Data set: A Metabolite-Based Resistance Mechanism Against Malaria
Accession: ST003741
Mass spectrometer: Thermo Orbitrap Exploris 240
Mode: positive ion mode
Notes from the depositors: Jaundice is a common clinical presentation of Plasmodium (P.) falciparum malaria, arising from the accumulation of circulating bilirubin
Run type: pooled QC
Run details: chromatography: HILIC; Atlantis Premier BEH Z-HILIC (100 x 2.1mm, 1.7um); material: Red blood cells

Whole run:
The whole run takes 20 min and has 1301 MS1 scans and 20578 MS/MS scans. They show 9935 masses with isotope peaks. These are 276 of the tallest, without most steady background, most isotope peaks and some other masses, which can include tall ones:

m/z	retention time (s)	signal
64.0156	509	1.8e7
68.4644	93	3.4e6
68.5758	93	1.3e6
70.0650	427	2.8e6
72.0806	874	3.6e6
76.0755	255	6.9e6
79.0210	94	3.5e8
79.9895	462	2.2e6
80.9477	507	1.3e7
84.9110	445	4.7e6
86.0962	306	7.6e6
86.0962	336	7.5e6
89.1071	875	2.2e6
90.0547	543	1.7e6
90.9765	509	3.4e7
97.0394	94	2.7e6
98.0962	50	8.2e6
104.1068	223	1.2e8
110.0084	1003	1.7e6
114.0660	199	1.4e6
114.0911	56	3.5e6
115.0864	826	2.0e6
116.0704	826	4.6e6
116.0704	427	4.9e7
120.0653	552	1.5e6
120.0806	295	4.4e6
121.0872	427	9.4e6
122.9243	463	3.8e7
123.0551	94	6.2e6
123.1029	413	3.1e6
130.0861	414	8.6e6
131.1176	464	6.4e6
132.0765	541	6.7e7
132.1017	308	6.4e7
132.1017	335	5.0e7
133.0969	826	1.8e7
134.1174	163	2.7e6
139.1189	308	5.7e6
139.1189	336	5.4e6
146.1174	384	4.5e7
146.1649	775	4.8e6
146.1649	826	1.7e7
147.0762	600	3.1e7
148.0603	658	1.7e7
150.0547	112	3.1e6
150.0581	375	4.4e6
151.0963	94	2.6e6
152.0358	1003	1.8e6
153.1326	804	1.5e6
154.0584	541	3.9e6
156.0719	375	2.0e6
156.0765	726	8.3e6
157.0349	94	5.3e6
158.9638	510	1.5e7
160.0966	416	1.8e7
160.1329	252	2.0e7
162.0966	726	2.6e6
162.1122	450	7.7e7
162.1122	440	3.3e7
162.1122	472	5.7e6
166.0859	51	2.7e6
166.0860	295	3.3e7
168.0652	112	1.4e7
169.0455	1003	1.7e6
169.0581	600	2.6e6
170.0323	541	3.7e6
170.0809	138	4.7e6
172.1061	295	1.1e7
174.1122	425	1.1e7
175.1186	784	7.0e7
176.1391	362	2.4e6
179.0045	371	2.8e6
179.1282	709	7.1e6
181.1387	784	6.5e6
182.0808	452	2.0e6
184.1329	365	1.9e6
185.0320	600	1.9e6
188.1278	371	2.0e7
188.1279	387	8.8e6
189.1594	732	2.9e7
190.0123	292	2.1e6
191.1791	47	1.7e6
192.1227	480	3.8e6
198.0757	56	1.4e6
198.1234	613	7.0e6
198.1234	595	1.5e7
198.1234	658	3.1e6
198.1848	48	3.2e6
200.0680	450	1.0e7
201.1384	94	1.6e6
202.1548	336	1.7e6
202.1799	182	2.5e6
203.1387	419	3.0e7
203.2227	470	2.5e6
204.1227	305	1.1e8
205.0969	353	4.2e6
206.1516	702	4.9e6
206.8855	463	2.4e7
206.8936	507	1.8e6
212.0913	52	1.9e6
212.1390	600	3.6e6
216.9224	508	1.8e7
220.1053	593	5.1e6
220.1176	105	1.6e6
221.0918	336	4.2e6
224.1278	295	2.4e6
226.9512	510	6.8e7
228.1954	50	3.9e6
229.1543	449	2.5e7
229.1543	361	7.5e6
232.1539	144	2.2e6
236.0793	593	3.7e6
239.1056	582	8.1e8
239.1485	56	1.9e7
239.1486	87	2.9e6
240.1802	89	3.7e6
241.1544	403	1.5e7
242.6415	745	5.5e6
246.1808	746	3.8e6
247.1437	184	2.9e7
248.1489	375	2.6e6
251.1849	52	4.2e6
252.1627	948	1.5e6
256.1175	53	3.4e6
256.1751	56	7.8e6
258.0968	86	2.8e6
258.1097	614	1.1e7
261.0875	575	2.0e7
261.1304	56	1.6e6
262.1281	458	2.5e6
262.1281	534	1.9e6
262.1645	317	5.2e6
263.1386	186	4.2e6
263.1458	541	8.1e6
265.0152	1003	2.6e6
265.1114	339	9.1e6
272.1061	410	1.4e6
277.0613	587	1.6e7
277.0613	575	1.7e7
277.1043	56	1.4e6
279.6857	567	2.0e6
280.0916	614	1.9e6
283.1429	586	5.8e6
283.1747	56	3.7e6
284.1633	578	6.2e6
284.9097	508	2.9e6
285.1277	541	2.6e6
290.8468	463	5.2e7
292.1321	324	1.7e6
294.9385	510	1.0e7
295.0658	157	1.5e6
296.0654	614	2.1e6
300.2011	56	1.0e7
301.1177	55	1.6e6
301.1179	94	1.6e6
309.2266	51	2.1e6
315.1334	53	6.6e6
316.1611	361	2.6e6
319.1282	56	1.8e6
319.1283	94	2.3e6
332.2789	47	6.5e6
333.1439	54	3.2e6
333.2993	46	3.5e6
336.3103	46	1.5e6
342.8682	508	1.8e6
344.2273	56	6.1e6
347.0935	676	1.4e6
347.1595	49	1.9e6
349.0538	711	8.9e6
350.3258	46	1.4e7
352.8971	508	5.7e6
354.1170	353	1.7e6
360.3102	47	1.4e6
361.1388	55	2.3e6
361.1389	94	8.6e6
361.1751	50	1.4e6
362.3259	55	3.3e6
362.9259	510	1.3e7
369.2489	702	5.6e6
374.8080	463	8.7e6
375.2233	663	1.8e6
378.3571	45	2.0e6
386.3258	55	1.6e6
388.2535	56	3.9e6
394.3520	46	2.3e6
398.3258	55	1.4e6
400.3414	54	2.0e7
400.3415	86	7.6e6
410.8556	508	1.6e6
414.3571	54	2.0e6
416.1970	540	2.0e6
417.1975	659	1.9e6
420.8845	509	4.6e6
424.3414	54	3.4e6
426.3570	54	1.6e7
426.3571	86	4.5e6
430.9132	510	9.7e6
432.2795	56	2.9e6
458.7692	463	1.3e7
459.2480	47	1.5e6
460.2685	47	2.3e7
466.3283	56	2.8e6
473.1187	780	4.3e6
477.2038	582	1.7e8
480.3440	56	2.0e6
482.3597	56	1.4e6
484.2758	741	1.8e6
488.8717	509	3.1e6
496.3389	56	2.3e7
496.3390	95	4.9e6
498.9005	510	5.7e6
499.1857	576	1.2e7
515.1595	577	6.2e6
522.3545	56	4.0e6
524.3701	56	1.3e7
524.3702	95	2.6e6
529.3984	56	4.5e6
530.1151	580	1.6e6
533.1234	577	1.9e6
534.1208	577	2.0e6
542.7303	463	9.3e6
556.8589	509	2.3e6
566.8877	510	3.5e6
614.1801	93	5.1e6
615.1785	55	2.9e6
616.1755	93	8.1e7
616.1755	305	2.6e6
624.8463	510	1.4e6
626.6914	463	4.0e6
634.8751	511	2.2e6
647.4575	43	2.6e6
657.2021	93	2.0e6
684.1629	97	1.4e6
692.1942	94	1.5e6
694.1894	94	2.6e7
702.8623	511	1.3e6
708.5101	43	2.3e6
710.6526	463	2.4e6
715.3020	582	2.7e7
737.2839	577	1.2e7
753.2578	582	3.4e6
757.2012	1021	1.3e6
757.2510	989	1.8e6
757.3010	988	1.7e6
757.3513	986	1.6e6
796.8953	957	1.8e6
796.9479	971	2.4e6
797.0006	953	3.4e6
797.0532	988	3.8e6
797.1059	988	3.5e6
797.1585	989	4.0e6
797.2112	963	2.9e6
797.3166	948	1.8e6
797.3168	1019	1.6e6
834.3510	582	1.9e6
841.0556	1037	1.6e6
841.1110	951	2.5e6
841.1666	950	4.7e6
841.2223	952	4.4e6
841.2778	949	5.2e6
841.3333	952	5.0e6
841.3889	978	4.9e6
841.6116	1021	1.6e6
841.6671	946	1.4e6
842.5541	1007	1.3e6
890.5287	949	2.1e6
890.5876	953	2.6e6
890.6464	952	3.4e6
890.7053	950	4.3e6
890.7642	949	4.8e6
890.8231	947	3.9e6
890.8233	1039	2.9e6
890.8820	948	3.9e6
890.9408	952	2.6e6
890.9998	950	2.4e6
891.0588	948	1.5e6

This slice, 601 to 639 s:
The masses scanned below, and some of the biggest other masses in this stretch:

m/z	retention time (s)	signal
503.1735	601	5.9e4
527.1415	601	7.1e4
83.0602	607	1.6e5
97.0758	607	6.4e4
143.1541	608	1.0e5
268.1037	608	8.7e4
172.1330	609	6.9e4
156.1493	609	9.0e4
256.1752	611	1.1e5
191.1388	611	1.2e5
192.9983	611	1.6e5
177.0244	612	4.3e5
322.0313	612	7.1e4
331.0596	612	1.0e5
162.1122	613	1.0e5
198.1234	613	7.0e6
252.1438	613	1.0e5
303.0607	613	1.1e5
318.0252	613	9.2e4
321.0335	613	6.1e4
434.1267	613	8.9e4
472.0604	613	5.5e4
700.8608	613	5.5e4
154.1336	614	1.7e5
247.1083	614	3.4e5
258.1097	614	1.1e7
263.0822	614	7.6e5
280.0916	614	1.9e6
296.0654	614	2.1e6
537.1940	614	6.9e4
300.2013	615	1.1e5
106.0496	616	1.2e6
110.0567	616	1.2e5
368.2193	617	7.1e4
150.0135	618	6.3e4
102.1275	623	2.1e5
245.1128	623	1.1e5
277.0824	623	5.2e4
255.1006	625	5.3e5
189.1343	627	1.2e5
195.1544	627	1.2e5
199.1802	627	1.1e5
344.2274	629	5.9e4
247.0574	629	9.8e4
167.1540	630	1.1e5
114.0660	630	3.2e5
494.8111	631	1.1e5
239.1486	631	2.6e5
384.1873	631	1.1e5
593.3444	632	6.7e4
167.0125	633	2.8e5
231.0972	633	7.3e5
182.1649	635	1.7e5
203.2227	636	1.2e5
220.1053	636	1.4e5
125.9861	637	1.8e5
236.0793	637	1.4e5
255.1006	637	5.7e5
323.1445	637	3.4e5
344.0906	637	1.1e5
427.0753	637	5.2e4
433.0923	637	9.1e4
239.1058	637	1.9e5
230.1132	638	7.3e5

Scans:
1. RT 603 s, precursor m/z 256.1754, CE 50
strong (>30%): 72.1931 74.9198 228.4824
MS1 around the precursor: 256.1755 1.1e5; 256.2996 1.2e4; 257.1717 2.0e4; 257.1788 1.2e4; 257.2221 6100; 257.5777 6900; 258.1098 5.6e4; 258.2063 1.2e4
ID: Tentative composition C10H26NO6+. Another ion of the same compound would help confirm this. Much of the strong signal is not assigned to this ion.

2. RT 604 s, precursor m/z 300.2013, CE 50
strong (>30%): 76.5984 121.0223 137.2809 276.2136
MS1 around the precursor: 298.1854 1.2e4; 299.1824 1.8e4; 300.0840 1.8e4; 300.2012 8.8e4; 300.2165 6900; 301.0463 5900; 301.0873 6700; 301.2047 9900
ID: Tentative composition C12H30NO7+. Another ion of the same compound would help confirm this. Much of the strong signal is not assigned to this ion.

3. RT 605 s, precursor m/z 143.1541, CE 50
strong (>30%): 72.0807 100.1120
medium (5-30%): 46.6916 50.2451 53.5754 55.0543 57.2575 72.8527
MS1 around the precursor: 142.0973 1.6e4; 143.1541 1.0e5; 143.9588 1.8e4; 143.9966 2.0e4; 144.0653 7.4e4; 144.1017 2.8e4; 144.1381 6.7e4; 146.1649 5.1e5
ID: The ion is C8H19N2+. (p = 1.00).
Assigned peaks:
- 55.0543 = C4H7+ loss of C4H12N2
- 72.0807 = C4H10N+ loss of C4H9N
- 100.1120 = C6H14N+ loss of C2H5N

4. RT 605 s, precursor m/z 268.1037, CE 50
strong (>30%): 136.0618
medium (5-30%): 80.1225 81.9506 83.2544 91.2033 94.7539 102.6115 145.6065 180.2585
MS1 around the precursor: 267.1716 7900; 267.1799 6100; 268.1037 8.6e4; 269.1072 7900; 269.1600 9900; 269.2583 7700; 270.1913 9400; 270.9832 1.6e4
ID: The ion is C10H14N5O4+. A better scan would help confirm this. Much of the strong signal is not assigned to this ion.

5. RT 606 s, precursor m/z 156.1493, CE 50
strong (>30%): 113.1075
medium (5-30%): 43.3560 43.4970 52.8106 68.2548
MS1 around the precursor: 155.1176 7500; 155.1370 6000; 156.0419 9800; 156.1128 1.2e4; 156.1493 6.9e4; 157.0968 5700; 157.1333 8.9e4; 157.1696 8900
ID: The ion is C8H18N3+. A better scan would help confirm this. Much of the strong signal is not assigned to this ion.

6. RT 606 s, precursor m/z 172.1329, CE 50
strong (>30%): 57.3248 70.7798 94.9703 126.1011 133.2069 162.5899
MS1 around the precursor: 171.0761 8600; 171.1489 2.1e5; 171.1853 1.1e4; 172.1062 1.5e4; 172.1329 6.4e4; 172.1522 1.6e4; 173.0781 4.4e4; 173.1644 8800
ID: The ion is C9H18NO2+. A better scan would help confirm this. Much of the strong signal is not assigned to this ion.

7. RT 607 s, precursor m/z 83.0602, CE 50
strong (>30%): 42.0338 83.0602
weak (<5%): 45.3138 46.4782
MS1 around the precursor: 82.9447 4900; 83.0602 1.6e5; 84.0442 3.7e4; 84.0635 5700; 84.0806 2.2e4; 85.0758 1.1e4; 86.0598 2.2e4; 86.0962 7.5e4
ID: The ion is C4H7N2+. A better scan would help confirm this. (p = 0.98).
Assigned peaks:
- 42.0338 = C2H4N+ loss of C2H3N
- 83.0602 = C4H7N2+ (precursor)

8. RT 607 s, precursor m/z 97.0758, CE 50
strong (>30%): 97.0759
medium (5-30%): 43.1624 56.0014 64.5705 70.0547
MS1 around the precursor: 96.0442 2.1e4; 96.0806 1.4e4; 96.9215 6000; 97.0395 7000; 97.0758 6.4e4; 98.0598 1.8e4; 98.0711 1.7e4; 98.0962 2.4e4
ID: The ion is C5H9N2+. A better scan would help confirm this.

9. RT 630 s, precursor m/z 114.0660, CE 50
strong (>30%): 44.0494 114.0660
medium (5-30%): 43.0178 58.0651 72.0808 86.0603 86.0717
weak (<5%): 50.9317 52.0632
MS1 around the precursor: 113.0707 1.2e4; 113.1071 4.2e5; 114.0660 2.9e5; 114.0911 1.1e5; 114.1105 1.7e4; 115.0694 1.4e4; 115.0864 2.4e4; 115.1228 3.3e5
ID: Likely Creatinine, CN1CC(=O)NC1=N (C4H7N3O, [M+H]+). (p = 0.87). Class: Carboxylic acids and derivatives.
Chance of each structure for C4H7N3O [M+H]+:
- Creatinine, CN1CC(=O)NC1=N, p=0.87
- something else, p=0.13
Assigned peaks:
- 43.0178 = C2H3O+ loss of C2H5N3
- 44.0494 = C2H6N+ loss of C2H2N2O
- 58.0651 = C3H8N+ loss of CN2O
- 86.0717 = C3H8N3+ loss of CO
- 114.0660 = C4H8N3O+ (precursor)

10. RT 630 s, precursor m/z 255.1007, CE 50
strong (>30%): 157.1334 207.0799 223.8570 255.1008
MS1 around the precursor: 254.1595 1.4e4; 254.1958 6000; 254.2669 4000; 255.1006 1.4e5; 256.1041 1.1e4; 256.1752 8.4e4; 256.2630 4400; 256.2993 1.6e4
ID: Tentative composition C8H19N2O5S+. A better scan would help confirm this. (p = 0.77).
Assigned peaks:
- 157.1334 = C8H17N2O+ loss of H2O4S
- 207.0799 = C7H15N2O3S+ loss of CH4O2
- 255.1008 = C8H19N2O5S+ (precursor)

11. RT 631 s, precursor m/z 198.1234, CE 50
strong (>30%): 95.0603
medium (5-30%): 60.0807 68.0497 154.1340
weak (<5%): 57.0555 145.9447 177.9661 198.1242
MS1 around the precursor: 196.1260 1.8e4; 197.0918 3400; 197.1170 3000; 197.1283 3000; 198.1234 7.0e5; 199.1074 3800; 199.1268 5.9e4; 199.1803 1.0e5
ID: Likely Hercynine, C[N+](C)(C)C(Cc1cnc[nH]1)C(=O)[O-] (C9H15N3O2, [M+H]+). (p = 0.71). Class: Carboxylic acids and derivatives.
Chance of each structure for C9H15N3O2 [M+H]+:
- Hercynine, C[N+](C)(C)C(Cc1cnc[nH]1)C(=O)[O-], p=0.71
- something else, p=0.29
Assigned peaks:
- 60.0807 = C3H10N+ protonated trimethylamine
- 68.0497 = C4H6N+
- 95.0603 = C5H7N2+
- 154.1340 = C8H16N3+ loss of CO2
- 198.1242 = C9H16N3O2+ (precursor)

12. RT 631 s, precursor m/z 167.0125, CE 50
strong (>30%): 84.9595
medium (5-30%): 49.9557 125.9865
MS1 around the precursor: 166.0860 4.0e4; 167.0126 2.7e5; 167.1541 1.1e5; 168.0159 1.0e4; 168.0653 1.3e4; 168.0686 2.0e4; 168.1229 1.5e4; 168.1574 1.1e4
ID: Probably not a sample metabolite as such: calcium adduct ion, CaC5H7N2O2+. A better scan would help confirm this. (p = 0.87)

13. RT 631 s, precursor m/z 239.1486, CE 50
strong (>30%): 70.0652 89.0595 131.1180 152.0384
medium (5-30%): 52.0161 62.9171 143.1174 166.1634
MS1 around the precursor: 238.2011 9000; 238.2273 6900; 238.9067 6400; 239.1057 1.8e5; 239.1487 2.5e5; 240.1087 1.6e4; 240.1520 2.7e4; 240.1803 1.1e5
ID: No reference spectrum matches. Formula: undetermined. Fragments with one fitting formula: 143.1174 C7H15N2O+, 131.1180 C6H15N2O+, 89.0595 C4H9O2+, 70.0652 C4H8N+. Commonly read as 89.0595 (polyethylene glycol unit), 70.0652 (proline immonium), though other structures fit.

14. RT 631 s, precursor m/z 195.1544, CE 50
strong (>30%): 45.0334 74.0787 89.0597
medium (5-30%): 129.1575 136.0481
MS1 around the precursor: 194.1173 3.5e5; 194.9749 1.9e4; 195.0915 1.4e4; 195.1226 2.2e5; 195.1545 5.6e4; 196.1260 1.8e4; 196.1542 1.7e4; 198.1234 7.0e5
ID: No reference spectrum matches. Formula: undetermined. The spectrum may be mixed.

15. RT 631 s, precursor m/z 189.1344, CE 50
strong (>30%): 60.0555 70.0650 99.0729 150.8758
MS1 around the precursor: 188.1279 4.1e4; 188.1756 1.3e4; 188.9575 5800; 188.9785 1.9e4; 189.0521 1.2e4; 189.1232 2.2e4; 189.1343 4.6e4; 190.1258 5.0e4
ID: Likely formula C7H16N4O2 ([M+H]+, ion C7H17N4O2+). (p = 0.78) The spectrum may be mixed.
Chance of each structure for C7H16N4O2 [M+H]+:
- CC(=O)NCCC(O)CNC(=N)N (in silico), p=0.10
- Arginine methyl ester, COC(=O)C(N)CCCN=C(N)N, p=0.05
- something else, p=0.85
Assigned peaks:
- 70.0650 = C4H8N+

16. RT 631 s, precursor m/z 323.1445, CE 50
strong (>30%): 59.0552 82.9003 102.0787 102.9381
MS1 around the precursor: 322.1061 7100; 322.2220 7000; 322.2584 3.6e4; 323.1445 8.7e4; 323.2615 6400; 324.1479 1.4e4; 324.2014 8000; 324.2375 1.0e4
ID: The ion is C12H23N2O8+. A better scan would help confirm this. Much of the strong signal is not assigned to this ion.

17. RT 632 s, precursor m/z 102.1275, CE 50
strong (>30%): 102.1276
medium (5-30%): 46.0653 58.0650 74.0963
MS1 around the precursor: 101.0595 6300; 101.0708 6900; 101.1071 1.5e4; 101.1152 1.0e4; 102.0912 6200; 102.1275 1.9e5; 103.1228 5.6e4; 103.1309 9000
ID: Likely Triethylamine, CCN(CC)CC (C6H15N, [M+H]+). (p = 0.71). Class: Organonitrogen compounds.
Chance of each structure for C6H15N [M+H]+:
- Triethylamine, CCN(CC)CC, p=0.71
- something else, p=0.29
Assigned peaks:
- 46.0653 = C2H8N+ loss of C4H8
- 58.0650 = C3H8N+ loss of C3H8
- 74.0963 = C4H12N+ loss of C2H4
- 102.1276 = C6H16N+ (precursor)

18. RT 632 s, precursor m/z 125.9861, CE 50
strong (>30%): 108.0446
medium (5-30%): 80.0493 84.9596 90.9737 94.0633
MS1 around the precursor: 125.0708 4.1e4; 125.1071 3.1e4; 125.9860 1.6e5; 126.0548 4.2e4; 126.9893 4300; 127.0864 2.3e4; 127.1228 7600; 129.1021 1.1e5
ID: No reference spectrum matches. Formula: undetermined.

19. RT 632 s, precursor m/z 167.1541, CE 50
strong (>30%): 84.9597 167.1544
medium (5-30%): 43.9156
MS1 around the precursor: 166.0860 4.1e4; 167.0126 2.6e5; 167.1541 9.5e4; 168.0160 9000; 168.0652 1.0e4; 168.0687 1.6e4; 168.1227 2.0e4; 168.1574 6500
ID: Likely inorganic or metal-containing ion. A better scan would help confirm this. (p = 0.78) The spectrum may be mixed.

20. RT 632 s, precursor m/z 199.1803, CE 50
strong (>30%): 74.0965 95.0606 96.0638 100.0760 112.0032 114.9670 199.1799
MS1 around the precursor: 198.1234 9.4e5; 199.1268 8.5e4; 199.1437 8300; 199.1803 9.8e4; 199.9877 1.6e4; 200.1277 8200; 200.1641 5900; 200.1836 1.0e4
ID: Likely formula C11H22N2O ([M+H]+, ion C11H23N2O+). (p = 0.84) The spectrum may be mixed.
Assigned peaks:
- 74.0965 = C4H12N+
- 95.0606 = C5H7N2+
- 100.0760 = C5H10NO+ loss of C6H13N
- 199.1799 = C11H23N2O+ (precursor)

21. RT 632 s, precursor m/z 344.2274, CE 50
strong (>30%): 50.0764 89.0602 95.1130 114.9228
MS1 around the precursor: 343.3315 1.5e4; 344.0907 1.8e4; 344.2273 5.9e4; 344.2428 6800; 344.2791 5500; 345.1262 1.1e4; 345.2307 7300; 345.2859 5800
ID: Tentatively heptaethylene glycol, OCCOCCOCCOCCOCCOCCOCCO (C14H30O8, [M+NH4]+). Much of the strong signal is not assigned to this ion.

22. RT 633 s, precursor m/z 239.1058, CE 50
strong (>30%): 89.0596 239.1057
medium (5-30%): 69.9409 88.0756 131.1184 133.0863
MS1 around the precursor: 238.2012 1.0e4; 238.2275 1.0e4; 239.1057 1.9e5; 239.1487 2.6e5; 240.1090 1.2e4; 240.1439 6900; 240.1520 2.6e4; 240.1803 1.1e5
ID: Tentatively 4-(2-Hydroxyethyl)-1-piperazineethanesulfonic acid, O=S(=O)(O)CCN1CCN(CCO)CC1 (C8H18N2O4S, [M+H]+). (p = 0.60) The spectrum may be mixed.
Chance of each structure for C8H18N2O4S [M+H]+:
- 4-(2-Hydroxyethyl)-1-piperazineethanesulfonic acid, O=S(=O)(O)CCN1CCN(CCO)CC1, p=0.60
- something else, p=0.40
Assigned peaks:
- 88.0756 = C4H10NO+
- 89.0596 = C4H9O2+
- 131.1184 = C6H15N2O+
- 133.0863 = C6H13O3+
- 239.1057 = C8H19N2O4S+ (precursor)

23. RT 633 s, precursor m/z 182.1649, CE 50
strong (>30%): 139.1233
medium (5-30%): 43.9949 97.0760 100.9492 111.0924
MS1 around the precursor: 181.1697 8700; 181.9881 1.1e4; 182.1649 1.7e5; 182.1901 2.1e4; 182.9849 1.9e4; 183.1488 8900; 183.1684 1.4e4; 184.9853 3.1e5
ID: Likely formula C10H19N3 ([M+H]+, ion C10H20N3+). (p = 0.79).
Assigned peaks:
- 97.0760 = C5H9N2+ loss of C5H11N
- 111.0924 = C6H11N2+ loss of C4H9N
- 139.1233 = C8H15N2+ loss of C2H5N

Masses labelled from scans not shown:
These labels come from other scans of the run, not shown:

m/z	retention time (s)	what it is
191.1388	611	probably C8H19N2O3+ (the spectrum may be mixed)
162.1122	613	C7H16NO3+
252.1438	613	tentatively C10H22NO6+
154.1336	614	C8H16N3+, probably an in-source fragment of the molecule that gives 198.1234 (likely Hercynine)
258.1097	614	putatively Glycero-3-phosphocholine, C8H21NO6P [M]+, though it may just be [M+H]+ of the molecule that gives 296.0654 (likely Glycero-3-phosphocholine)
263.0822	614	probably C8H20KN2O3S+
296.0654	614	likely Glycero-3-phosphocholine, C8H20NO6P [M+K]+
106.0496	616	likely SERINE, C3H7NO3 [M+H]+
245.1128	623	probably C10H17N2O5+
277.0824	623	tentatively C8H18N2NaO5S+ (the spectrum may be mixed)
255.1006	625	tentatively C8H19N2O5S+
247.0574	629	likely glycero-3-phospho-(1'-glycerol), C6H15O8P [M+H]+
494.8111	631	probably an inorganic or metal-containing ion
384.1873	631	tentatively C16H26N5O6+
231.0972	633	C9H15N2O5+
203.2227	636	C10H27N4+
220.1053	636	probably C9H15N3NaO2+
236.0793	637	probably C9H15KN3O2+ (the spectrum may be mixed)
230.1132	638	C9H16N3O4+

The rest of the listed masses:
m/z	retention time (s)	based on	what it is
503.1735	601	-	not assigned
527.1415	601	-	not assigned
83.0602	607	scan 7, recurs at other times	probably C4H7N2+ (perhaps background, or a peak's tail)
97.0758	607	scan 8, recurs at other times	probably C5H9N2+ (perhaps background, or a peak's tail)
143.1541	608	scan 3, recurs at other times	C8H19N2+ (perhaps background, or a peak's tail)
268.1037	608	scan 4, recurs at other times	probably C10H14N5O4+ (the spectrum may be mixed) (perhaps background, or a peak's tail)
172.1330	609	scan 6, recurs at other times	probably C9H18NO2+ (the spectrum may be mixed) (perhaps background, or a peak's tail)
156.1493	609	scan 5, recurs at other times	probably C8H18N3+ (the spectrum may be mixed) (perhaps background, or a peak's tail)
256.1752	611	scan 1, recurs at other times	tentatively C10H26NO6+ (the spectrum may be mixed) (perhaps background, or a peak's tail)
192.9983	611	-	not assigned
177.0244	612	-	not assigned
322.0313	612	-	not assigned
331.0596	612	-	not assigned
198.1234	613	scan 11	likely Hercynine, C9H15N3O2 [M+H]+
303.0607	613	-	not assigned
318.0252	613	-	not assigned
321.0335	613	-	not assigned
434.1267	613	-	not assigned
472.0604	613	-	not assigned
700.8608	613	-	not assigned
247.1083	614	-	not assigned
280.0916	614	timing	probably [M+Na]+ of the molecule that gives 296.0654 (likely Glycero-3-phosphocholine)
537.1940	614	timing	probably [2M+Na]+ of the molecule that gives 296.0654 (likely Glycero-3-phosphocholine)
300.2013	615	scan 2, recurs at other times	tentatively C12H30NO7+ (the spectrum may be mixed) (perhaps background, or a peak's tail)
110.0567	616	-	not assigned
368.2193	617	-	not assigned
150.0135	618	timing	probably [M+2Na-H]+ of the molecule that gives 106.0496 (likely SERINE)
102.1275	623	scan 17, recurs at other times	likely Triethylamine, C6H15N [M+H]+, usually a lab contaminant (perhaps background, or a peak's tail)
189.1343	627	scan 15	probably C7H16N4O2 [M+H]+ (the spectrum may be mixed)
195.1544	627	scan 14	not assigned
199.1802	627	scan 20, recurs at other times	probably C11H22N2O [M+H]+ (the spectrum may be mixed) (perhaps background, or a peak's tail)
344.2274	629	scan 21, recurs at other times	tentatively heptaethylene glycol, C14H30O8 [M+NH4]+ (the spectrum may be mixed), usually a lab contaminant (perhaps background, or a peak's tail)
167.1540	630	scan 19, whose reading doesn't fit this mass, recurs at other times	not assigned (perhaps background, or a peak's tail)
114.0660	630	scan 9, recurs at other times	likely Creatinine, C4H7N3O [M+H]+ (perhaps background, or a peak's tail)
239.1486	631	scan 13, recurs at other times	not assigned (perhaps background, or a peak's tail)
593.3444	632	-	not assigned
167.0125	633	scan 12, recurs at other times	probably a calcium adduct ion (perhaps background, or a peak's tail)
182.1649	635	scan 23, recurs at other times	probably C10H19N3 [M+H]+ (perhaps background, or a peak's tail)
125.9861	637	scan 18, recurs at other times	not assigned (perhaps background, or a peak's tail)
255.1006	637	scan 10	tentatively C8H19N2O5S+
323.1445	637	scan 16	probably C12H23N2O8+ (the spectrum may be mixed)
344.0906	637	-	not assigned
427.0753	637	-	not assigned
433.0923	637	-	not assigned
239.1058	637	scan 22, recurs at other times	tentatively 4-(2-Hydroxyethyl)-1-piperazineethanesulfonic acid, C8H18N2O4S [M+H]+ (the spectrum may be mixed), usually a lab contaminant (perhaps background, or a peak's tail)

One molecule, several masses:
- At 613 s, 2 masses probably come from one molecule, likely Hercynine (C9H15N3O2): 198.1234 [M+H]+ and 154.1336 fragment.
- At 614 s, 3 masses probably come from one molecule, likely Glycero-3-phosphocholine (C8H20NO6P): 296.0654 [M+K]+, 280.0916 [M+Na]+ and 537.1940 [2M+Na]+.
- At 616 s, 2 masses probably come from one molecule, likely SERINE (C3H7NO3): 106.0496 [M+H]+ and 150.0135 [M+2Na-H]+.